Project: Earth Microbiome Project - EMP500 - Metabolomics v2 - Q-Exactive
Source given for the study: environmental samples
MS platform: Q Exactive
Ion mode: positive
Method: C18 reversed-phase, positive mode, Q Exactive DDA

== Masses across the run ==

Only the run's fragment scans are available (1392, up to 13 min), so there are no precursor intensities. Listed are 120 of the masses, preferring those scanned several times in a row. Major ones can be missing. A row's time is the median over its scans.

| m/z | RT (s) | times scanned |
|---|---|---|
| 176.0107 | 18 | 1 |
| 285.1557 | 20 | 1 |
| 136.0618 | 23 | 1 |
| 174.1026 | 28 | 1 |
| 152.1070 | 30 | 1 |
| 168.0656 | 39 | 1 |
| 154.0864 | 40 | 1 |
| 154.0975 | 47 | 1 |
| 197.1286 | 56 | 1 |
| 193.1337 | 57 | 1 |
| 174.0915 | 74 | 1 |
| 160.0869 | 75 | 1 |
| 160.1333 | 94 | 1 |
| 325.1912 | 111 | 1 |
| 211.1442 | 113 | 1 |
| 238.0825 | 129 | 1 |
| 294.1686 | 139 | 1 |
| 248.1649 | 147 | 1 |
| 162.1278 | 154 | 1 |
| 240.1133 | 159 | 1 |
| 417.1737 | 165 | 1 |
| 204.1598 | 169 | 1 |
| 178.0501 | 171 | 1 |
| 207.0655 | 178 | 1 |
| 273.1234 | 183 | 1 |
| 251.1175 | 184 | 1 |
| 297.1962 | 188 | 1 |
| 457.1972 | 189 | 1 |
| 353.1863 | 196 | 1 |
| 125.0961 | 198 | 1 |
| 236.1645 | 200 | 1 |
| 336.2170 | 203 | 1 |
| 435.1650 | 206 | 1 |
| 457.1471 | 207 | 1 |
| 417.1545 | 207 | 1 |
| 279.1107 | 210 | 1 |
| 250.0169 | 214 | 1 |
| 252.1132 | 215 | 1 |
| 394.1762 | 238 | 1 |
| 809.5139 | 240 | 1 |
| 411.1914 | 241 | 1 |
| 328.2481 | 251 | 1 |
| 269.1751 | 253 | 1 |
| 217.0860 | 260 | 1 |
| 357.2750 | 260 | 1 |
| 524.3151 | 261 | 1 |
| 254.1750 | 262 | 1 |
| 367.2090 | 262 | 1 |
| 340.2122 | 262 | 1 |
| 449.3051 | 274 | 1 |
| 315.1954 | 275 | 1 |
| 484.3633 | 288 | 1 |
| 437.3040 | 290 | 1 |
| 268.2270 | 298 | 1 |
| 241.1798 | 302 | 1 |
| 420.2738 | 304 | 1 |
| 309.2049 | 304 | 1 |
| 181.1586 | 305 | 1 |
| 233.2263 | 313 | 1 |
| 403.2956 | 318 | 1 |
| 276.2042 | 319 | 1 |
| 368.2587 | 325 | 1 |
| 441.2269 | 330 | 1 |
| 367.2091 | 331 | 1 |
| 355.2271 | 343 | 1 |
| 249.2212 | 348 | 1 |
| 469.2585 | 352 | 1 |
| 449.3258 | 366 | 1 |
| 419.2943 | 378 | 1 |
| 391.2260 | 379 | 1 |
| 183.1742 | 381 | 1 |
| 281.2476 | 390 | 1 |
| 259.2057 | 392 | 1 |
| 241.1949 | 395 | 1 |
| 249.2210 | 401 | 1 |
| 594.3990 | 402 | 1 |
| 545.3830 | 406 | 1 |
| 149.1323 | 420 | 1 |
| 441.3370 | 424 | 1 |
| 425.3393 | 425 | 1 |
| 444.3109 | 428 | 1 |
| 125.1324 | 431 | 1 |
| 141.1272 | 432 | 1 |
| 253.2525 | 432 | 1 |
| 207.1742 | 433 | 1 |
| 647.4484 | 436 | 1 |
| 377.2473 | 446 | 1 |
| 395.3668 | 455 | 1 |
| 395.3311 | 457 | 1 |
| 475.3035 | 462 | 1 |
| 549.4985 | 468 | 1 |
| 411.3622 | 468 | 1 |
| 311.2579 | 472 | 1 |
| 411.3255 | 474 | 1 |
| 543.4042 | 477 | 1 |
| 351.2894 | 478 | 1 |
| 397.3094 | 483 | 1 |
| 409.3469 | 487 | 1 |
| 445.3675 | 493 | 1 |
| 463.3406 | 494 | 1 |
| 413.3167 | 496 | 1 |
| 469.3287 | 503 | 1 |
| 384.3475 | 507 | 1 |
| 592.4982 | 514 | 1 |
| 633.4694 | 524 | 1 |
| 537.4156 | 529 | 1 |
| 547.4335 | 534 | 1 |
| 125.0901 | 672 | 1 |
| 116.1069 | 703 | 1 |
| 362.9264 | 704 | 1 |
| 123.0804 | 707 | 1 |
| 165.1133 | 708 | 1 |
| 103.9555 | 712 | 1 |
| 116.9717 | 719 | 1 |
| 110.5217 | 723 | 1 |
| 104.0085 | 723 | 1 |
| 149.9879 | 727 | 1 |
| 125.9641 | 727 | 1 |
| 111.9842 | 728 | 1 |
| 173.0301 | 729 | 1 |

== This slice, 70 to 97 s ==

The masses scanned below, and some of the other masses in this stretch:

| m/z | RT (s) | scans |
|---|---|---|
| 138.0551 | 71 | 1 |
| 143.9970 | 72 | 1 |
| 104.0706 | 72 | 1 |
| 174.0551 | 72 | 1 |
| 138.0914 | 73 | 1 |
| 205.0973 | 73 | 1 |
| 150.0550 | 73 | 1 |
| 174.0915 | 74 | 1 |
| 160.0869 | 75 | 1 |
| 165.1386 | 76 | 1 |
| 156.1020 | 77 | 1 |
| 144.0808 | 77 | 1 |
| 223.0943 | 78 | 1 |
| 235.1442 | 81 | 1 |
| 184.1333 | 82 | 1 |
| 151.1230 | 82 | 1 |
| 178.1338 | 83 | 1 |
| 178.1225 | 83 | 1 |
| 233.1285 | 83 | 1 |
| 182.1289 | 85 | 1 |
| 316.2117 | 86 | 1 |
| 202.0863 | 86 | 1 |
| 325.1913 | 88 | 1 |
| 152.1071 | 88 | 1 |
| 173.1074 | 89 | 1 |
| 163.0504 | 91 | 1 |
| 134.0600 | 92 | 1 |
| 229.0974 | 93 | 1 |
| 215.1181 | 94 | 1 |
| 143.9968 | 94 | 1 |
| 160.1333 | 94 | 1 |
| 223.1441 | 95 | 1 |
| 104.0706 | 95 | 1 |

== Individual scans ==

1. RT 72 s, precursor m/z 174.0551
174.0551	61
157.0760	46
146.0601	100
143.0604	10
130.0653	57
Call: Ion C10H8NO2+, likely [M+H]+ of C10H7NO2; structure open.
Annotated peaks:
m/z 174.0551 C10H8NO2+ (precursor)
m/z 146.0601 C9H8NO+ (CO lost)
m/z 130.0653 C9H8N+ (CO2 lost)
Chance of each structure for C10H7NO2 [M+H]+:
Quinoline-3-carboxylic acid, O=C(O)c1cnc2ccccc2c1, p=48%
4-quinolinecarboxylic acid, O=C(O)c1ccnc2ccccc12, p=14%
quinolin-3-yl formate, O=COc1cnc2ccccc2c1, p=4%
something else, p=34%

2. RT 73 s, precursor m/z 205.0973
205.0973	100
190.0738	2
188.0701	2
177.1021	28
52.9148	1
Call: Ion C11H13N2O2+, likely [M+H]+ of C11H12N2O2; structure open.
Annotated peaks:
m/z 205.0973 C11H13N2O2+ (precursor)
m/z 188.0701 C11H10NO2+ (NH3 lost)
m/z 177.1021 C10H13N2O+ (CO lost)
Chance of each structure for C11H12N2O2 [M+H]+:
Thozalinone, CN(C)C1=NC(=O)C(c2ccccc2)O1, p=41%
something else, p=59%

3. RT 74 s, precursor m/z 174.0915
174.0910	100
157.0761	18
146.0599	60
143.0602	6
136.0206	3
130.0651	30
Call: Composition C11H12NO+; not identified further.
Annotated peaks:
m/z 174.0910 C11H12NO+ (precursor)
m/z 146.0599 C9H8NO+ (C2H4 lost)
m/z 130.0651 C9H8N+ (C2H4O lost)

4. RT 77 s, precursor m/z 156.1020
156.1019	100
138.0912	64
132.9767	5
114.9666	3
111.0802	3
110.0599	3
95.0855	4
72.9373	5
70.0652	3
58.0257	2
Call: Ion C8H14NO2+, likely [M+H]+ of C8H13NO2; structure open.
Annotated peaks:
m/z 156.1019 C8H14NO2+ (precursor)
m/z 138.0912 C8H12NO+ (H2O lost)
m/z 111.0802 C7H11O+ (CH3NO lost)
m/z 110.0599 C6H8NO+ (C2H6O lost)
m/z 95.0855 C7H11+ (CH3NO2 lost)
m/z 70.0652 C4H8N+ (C4H6O2 lost)
Chance of each structure for C8H13NO2 [M+H]+:
3-ethyl-5-hydroxy-4,5-dimethyl-1H-pyrrol-2-one, CCC1=C(C)C(C)(O)NC1=O, p=11%
Retronecine, OCC1=CCN2CCC(O)C12, p=7%
Scopoline, CN1C2CC3CC1C(O3)C2O, p=4%
something else, p=78%

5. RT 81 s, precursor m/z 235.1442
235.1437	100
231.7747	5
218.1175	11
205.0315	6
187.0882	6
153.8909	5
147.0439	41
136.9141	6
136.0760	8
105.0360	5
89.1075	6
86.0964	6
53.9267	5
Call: Ion C13H19N2O2+, likely [M+H]+ of C13H18N2O2; structure open.
Annotated peaks:
m/z 235.1437 C13H19N2O2+ (precursor)
m/z 218.1175 C13H16NO2+ (NH3 lost)
m/z 147.0439 C9H7O2+ (C4H12N2 lost)
m/z 136.0760 C8H10NO+ (C5H9NO lost)
m/z 89.1075 C4H13N2+
m/z 86.0964 C5H12N+
Chance of each structure for C13H18N2O2 [M+H]+:
Coumaroyl putrescin, NCCCCNC(=O)C=Cc1ccc(O)cc1, p=44%
N-(4-aminobutyl)-3-(3-hydroxyphenyl)prop-2-enamide, NCCCCNC(=O)C=Cc1cccc(O)c1, p=4%
something else, p=52%

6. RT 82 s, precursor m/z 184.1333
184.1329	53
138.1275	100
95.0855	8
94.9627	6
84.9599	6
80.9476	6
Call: Ion C10H18NO2+, likely [M+H]+ of C10H17NO2; structure open.
Annotated peaks:
m/z 184.1329 C10H18NO2+ (precursor)
m/z 138.1275 C9H16N+ (CH2O2 lost)
m/z 95.0855 C7H11+ (C3H7NO2 lost)

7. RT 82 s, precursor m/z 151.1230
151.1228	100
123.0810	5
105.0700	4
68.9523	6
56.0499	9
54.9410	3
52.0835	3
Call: Ion C9H15N2+, likely [M+H]+ of C9H14N2; structure open.

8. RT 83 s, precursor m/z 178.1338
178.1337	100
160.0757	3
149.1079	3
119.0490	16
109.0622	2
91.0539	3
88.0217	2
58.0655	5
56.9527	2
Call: Best ion formula, uncertain: C10H16N3+.

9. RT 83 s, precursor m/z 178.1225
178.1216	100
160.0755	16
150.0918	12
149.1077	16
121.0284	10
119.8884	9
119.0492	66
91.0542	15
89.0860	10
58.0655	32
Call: Composition C11H16NO+; not identified further.
Annotated peaks:
m/z 178.1216 C11H16NO+ (precursor)
m/z 150.0918 C9H12NO+ (C2H4 lost)
m/z 119.0492 C8H7O+ (C3H9N lost)
m/z 91.0542 C7H7+ (C4H9NO lost)
m/z 58.0655 C3H8N+
Chance of each structure for C11H16NO [M]+:
(3-formylphenyl)methyl-trimethylazanium, C[N+](C)(C)Cc1cccc(C=O)c1, p=34%
(2-formylphenyl)methyl-trimethylazanium, C[N+](C)(C)Cc1ccccc1C=O, p=27%
trimethyl(phenacyl)azanium, C[N+](C)(C)CC(=O)c1ccccc1, p=16%
(4-formylphenyl)methyl-trimethylazanium, C[N+](C)(C)Cc1ccc(C=O)cc1, p=4%
something else, p=19%

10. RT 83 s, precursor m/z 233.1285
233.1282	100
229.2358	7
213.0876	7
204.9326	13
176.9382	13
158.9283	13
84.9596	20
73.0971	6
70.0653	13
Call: Composition C13H17N2O2+; not identified further. This scan alone may not settle the call.

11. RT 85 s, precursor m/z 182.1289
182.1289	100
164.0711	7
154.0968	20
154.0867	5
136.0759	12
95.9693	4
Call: Best ion formula, uncertain: C9H16N3O+. May be an in-source fragment.
Annotated peaks:
m/z 182.1289 C9H16N3O+ (precursor)
m/z 154.0968 C7H12N3O+ (C2H4 lost)
m/z 136.0759 C8H10NO+ (CH6N2 lost)

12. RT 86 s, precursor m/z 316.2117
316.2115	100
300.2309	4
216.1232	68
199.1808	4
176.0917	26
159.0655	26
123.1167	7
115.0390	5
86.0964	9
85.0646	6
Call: [M+H]+ of C16H29NO5; best candidate, uncertain: COC(=O)CCC(=O)OCCN1C(C)(C)CC(O)CC1(C)C.
Annotated peaks:
m/z 316.2115 C16H30NO5+ (precursor)
m/z 216.1232 C10H18NO4+
m/z 176.0917 C7H14NO4+
m/z 159.0655 C7H11O4+
m/z 123.1167 C9H15+
m/z 115.0390 C5H7O3+
m/z 86.0964 C5H12N+
m/z 85.0646 C5H9O+
Chance of each structure for C16H29NO5 [M+H]+:
COC(=O)CCC(=O)OCCN1C(C)(C)CC(O)CC1(C)C, p=64%
C=C(CC(=O)OC)OOCCN1C(C)(C)CC(O)CC1(C)C, p=6%
COC(=O)CCC(=O)OCCN1C(C)(C)CCC(O)C1(C)C, p=3%
something else, p=27%

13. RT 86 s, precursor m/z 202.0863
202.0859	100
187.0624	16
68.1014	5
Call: Ion C12H12NO2+, likely [M+H]+ of C12H11NO2; structure open. This scan alone may not settle the call.
Annotated peaks:
m/z 202.0859 C12H12NO2+ (precursor)
m/z 187.0624 C11H9NO2+•

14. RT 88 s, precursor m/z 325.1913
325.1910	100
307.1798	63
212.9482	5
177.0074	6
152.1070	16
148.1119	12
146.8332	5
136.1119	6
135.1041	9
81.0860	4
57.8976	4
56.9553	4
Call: Composition C20H25N2O2+; not identified further.
Annotated peaks:
m/z 325.1910 C20H25N2O2+ (precursor)
m/z 307.1798 C20H23N2O+ (H2O lost)
m/z 152.1070 C9H14NO+
m/z 148.1119 C10H14N+
m/z 136.1119 C9H14N+
m/z 135.1041 C9H13N+•

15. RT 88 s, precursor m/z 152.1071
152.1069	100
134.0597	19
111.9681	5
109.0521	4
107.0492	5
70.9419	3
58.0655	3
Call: Ion C9H14NO+, likely [M+H]+ of C9H13NO; structure open.

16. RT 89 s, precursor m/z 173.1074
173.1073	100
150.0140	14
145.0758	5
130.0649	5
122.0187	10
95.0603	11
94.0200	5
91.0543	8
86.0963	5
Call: Best ion formula, uncertain: C11H13N2+.

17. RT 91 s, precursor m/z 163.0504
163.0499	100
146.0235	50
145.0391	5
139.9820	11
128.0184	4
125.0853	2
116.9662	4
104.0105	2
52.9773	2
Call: [M+H]+ of C8H6N2O2; best candidate, uncertain: Benzoyleneurea, Oc1nc(O)c2ccccc2n1.
Annotated peaks:
m/z 163.0499 C8H7N2O2+ (precursor)
m/z 145.0391 C8H5N2O+ (H2O lost)
Chance of each structure for C8H6N2O2 [M+H]+:
Benzoyleneurea, Oc1nc(O)c2ccccc2n1, p=66%
something else, p=34%

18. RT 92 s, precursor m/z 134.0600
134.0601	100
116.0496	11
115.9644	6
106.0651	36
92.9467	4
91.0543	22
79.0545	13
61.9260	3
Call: Composition C8H8NO+; not identified further.
Annotated peaks:
m/z 134.0601 C8H8NO+ (precursor)
m/z 116.0496 C8H6N+ (H2O lost)
m/z 106.0651 C7H8N+ (CO lost)
m/z 91.0543 C7H7+ (HNCO lost)
m/z 79.0545 C6H7+ (C2HNO lost)

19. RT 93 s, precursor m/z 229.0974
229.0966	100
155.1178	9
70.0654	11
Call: Ion C13H13N2O2+, likely [M+H]+ of C13H12N2O2; structure open. This scan alone may not settle the call.
Annotated peaks:
m/z 229.0966 C13H13N2O2+ (precursor)
m/z 70.0654 C4H8N+
Chance of each structure for C13H12N2O2 [M+H]+:
Ozagrel, O=C(O)C=Cc1ccc(Cn2ccnc2)cc1, p=24%
something else, p=76%

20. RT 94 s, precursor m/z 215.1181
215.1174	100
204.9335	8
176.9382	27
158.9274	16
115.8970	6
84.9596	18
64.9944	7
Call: Best ion formula, uncertain: C13H15N2O+. This scan alone may not settle the call.

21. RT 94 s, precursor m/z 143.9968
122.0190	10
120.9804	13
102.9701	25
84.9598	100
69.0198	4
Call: Reads as inorganic or metal-containing ion.

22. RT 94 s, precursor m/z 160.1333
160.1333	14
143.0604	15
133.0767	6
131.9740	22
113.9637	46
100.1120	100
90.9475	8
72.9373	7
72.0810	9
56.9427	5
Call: Composition C8H18NO2+; not identified further.
Annotated peaks:
m/z 160.1333 C8H18NO2+ (precursor)
m/z 100.1120 C6H14N+ (C2H4O2 lost)
m/z 72.0810 C4H10N+ (C4H8O2 lost)

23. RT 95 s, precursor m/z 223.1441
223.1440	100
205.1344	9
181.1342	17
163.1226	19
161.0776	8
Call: Composition C12H19N2O2+; not identified further.
Annotated peaks:
m/z 223.1440 C12H19N2O2+ (precursor)
m/z 205.1344 C12H17N2O+ (H2O lost)
m/z 181.1342 C10H17N2O+ (C2H2O lost)
m/z 163.1226 C10H15N2+ (C2H4O2 lost)

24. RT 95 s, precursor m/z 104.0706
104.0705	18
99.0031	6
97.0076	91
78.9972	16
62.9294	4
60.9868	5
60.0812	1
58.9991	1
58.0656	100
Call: Ion C4H10NO2+, likely [M+H]+ of C4H9NO2; structure open.

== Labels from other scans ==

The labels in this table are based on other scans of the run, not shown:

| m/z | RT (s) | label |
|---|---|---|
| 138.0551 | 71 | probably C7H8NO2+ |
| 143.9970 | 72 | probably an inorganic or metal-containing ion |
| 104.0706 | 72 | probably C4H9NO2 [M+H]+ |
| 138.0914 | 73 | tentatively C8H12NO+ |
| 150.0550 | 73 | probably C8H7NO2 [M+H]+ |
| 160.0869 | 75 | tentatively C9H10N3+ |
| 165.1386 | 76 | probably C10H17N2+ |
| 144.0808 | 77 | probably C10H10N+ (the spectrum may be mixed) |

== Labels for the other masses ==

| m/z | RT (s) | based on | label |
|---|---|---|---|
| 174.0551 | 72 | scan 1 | probably C10H7NO2 [M+H]+ |
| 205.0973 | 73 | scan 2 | probably C11H12N2O2 [M+H]+ |
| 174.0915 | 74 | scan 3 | C11H12NO+ |
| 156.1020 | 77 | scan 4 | probably C8H13NO2 [M+H]+ |
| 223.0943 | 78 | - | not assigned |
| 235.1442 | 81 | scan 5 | probably C13H18N2O2 [M+H]+ |
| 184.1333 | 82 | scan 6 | probably C10H17NO2 [M+H]+ |
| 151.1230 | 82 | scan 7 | probably C9H14N2 [M+H]+ |
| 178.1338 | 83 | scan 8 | tentatively C10H16N3+ |
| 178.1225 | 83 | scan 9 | C11H16NO+ |
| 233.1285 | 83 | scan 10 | probably C13H17N2O2+ |
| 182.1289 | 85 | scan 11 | tentatively C9H16N3O+ |
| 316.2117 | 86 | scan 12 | tentatively COC(=O)CCC(=O)OCCN1C(C)(C)CC(O)CC1(C)C, C16H29NO5 [M+H]+, usually a lab contaminant |
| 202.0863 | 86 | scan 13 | probably C12H11NO2 [M+H]+ |
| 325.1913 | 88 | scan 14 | C20H25N2O2+ |
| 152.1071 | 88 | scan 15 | probably C9H13NO [M+H]+ |
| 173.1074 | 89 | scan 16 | tentatively C11H13N2+ |
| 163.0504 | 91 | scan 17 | tentatively Benzoyleneurea, C8H6N2O2 [M+H]+ |
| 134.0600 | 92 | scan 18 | C8H8NO+ |
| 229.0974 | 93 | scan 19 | probably C13H12N2O2 [M+H]+ |
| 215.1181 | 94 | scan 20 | tentatively C13H15N2O+ |
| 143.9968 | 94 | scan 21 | probably an inorganic or metal-containing ion |
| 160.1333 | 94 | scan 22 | C8H18NO2+ |
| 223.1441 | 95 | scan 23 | C12H19N2O2+ |
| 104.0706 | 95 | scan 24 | probably C4H9NO2 [M+H]+ |